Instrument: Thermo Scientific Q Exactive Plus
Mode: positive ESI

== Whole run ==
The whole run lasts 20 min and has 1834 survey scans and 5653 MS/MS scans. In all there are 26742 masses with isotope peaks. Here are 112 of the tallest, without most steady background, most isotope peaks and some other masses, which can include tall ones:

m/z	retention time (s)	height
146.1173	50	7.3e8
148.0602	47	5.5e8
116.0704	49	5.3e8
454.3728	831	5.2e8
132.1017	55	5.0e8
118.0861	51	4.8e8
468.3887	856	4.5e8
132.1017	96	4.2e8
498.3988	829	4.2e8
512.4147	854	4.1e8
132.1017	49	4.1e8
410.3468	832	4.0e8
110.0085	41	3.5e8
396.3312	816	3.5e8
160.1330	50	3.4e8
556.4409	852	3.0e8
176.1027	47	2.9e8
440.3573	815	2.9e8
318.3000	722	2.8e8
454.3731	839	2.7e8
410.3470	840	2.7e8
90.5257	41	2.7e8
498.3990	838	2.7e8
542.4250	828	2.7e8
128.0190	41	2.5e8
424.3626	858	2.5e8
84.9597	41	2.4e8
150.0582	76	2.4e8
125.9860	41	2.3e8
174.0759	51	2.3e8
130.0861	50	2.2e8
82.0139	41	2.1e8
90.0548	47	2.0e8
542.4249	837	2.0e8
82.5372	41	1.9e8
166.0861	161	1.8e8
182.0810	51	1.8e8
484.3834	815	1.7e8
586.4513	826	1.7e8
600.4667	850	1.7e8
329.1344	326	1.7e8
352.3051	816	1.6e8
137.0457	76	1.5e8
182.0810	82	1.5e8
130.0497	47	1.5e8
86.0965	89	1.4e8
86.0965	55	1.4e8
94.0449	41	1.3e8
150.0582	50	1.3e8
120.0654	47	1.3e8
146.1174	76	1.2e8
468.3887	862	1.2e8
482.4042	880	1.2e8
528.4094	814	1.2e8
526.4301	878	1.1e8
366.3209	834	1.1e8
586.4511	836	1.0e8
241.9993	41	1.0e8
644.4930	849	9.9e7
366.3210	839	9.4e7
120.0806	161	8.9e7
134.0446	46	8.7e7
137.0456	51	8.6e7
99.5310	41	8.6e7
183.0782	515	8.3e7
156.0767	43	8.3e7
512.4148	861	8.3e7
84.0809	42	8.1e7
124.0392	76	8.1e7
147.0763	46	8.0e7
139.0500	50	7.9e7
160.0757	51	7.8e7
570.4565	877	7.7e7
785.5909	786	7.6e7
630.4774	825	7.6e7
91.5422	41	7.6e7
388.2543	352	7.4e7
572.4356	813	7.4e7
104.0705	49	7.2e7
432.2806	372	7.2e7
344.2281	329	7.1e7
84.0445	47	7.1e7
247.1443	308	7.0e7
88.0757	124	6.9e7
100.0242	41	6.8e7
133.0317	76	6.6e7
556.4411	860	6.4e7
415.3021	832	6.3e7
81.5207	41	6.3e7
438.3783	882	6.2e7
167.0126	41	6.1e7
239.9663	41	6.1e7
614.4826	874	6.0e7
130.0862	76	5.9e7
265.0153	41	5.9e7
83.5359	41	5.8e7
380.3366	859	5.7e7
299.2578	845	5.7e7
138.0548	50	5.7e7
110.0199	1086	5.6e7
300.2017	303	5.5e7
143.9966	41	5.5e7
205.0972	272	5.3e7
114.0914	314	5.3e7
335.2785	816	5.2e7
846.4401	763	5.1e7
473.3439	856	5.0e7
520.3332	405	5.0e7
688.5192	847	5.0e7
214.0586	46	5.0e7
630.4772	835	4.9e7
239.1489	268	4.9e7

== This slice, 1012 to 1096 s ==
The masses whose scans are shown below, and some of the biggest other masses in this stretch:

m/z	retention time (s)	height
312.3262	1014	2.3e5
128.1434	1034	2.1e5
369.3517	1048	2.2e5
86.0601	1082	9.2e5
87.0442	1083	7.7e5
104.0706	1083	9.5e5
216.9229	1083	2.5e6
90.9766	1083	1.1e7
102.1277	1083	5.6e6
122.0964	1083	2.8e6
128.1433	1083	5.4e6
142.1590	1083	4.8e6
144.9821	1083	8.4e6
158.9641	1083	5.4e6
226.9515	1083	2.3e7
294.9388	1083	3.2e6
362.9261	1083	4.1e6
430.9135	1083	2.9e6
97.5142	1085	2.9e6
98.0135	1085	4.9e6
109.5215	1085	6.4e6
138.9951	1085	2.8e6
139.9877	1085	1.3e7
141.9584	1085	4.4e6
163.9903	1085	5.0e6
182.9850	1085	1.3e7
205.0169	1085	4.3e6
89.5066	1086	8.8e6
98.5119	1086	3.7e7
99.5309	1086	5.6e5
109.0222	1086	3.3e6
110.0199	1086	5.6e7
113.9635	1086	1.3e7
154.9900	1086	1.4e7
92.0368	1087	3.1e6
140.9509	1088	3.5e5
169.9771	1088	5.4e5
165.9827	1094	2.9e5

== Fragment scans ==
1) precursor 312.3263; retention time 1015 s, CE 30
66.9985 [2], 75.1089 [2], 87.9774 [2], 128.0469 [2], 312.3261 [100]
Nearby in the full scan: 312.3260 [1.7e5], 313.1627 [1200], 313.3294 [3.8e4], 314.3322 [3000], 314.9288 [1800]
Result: Tentative composition C20H42NO+. A better scan would help confirm this.

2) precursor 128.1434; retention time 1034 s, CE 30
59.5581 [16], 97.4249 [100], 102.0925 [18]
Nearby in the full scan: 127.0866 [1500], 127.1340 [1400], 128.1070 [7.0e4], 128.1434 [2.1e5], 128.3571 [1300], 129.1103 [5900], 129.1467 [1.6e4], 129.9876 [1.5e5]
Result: The ion is C8H18N+. A better scan would help confirm this. Much of the strong signal is not assigned to this ion.

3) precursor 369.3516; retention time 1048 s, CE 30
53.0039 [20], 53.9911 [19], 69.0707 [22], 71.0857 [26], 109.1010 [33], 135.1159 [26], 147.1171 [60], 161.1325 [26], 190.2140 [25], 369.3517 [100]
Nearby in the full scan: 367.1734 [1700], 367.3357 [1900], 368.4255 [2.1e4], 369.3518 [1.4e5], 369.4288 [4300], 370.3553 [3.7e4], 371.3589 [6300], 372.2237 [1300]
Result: Tentative composition C27H45+. (p = 0.89).
Fragment ions: 69.0707 = C5H9+; 71.0857 = C5H11+; 109.1010 = C8H13+; 135.1159 = C10H15+; 147.1171 = C11H15+; 161.1325 = C12H17+; 369.3517 = C27H45+ precursor

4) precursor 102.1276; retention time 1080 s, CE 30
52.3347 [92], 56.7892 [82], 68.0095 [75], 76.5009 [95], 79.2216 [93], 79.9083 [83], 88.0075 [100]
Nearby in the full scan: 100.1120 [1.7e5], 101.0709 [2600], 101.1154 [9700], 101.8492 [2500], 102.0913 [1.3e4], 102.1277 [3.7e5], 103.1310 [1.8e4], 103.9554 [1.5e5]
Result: The ion is C6H16N+. Much of the strong signal is not assigned to this ion.

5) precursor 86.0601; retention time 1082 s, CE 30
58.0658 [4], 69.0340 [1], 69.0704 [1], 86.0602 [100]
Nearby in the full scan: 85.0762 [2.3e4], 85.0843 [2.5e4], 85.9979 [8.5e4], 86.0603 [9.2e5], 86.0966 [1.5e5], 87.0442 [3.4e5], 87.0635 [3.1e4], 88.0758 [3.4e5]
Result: C4H8NO+; most likely C4H7NO as [M+H]+. No structure assigned. (p = 0.85).
Fragment ions: 58.0658 = C3H8N+ (loss of CO); 69.0340 = C4H5O+ (loss of NH3); 86.0602 = C4H8NO+ precursor
Ranked candidates for C4H7NO [M+H]+: 2-Pyrrolidinone, OC1=NCCC1, p=0.14; other, p=0.86

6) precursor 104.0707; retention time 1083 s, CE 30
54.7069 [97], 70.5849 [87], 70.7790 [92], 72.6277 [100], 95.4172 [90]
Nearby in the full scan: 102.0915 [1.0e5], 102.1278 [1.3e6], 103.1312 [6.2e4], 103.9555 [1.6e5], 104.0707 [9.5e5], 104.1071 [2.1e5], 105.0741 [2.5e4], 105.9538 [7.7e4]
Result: Tentative composition C4H10NO2+. This ion alone may not settle the call. Much of the strong signal is not assigned to this ion.

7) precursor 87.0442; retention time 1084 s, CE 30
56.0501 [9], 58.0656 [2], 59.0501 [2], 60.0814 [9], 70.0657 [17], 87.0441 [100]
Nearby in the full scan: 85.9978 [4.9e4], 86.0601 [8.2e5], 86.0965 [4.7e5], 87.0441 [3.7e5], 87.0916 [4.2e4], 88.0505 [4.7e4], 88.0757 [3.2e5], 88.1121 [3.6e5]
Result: Losses from the precursor: CO to 59.0501.

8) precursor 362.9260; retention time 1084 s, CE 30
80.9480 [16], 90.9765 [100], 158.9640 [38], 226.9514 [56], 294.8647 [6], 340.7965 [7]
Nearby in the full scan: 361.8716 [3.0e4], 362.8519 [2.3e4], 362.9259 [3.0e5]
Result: Reads as salt cluster ion. (p = 0.80)

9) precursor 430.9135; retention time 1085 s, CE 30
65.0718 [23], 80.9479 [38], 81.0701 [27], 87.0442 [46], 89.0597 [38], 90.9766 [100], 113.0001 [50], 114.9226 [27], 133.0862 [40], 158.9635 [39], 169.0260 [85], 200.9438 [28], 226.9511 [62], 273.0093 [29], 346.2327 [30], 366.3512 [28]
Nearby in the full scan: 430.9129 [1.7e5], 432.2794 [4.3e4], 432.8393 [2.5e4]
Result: Fragments with one fitting formula: 89.0597 C4H9O2+, 87.0442 C4H7O2+, 81.0701 C6H9+. Commonly read as 89.0597 (polyethylene glycol unit), though other structures fit.

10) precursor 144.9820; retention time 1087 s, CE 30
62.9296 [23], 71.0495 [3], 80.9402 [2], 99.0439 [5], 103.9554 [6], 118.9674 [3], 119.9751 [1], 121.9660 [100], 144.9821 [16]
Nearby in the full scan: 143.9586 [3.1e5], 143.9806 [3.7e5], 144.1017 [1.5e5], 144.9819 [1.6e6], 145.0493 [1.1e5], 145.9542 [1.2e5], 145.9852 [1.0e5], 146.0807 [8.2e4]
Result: Reads as inorganic or metal-containing ion. (p = 0.80)

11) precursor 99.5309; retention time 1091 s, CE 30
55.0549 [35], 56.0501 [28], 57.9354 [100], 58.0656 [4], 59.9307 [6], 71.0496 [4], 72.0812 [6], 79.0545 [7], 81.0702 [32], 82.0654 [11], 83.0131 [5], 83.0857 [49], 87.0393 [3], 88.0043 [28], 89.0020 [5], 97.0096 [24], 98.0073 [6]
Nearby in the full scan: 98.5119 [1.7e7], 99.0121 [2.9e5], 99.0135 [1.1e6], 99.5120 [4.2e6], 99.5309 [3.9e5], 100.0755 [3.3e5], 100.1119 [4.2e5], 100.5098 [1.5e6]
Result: Not annotated. The spectrum may be mixed.

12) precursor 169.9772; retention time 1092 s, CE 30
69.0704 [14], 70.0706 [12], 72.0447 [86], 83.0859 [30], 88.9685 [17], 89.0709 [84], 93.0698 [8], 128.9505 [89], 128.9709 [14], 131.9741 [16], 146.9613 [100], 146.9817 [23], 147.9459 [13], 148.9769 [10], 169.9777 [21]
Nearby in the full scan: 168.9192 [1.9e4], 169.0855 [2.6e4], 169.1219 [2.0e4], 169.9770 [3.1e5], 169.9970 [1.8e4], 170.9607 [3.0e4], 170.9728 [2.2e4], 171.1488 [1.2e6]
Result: Reads as inorganic or metal-containing ion. A better scan would help confirm this. (p = 0.78)

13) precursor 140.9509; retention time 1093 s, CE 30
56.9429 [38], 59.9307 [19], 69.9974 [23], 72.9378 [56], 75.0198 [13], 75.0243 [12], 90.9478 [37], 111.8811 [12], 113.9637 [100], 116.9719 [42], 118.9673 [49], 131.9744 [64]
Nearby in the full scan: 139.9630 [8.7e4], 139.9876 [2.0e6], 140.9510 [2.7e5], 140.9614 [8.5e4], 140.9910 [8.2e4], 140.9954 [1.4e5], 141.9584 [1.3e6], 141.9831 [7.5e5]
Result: Reads as inorganic or metal-containing ion. (p = 0.80) The spectrum may be mixed.

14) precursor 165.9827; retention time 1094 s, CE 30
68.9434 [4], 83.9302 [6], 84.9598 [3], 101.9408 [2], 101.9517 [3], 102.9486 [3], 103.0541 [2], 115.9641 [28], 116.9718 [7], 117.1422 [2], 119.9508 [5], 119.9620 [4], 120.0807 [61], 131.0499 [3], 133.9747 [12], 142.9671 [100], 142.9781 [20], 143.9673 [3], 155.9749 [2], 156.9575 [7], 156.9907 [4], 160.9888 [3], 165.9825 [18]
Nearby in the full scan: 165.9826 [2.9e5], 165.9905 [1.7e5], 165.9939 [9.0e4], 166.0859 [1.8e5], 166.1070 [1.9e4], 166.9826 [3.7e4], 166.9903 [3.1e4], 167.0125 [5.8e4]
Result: Reads as inorganic or metal-containing ion. (p = 0.80) The spectrum may be mixed.

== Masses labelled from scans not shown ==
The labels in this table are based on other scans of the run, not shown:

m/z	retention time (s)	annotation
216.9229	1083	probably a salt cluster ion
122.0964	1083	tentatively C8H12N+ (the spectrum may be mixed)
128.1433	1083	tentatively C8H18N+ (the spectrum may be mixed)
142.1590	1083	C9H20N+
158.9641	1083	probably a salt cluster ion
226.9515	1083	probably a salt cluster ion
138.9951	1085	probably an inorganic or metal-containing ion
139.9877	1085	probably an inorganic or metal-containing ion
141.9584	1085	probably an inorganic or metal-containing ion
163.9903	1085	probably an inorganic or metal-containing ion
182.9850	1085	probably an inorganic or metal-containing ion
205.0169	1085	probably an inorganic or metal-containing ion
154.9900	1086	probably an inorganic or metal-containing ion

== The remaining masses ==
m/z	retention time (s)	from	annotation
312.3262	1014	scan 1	tentatively C20H42NO+
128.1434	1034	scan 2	probably C8H18N+ (the spectrum may be mixed)
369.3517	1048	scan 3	tentatively C27H45+
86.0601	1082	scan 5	probably C4H7NO [M+H]+
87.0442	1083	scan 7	no label
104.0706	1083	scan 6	tentatively C4H10NO2+ (the spectrum may be mixed)
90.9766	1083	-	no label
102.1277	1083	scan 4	probably C6H16N+ (the spectrum may be mixed)
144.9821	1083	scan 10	probably an inorganic or metal-containing ion
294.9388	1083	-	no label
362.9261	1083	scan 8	probably a salt cluster ion
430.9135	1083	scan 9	no label
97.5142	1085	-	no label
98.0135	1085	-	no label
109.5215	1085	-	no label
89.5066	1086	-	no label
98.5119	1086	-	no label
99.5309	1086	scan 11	no label
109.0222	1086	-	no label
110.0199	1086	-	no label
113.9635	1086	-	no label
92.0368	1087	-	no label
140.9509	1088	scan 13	probably an inorganic or metal-containing ion
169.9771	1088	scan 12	probably an inorganic or metal-containing ion
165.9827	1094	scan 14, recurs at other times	probably an inorganic or metal-containing ion (perhaps background, or a peak's tail)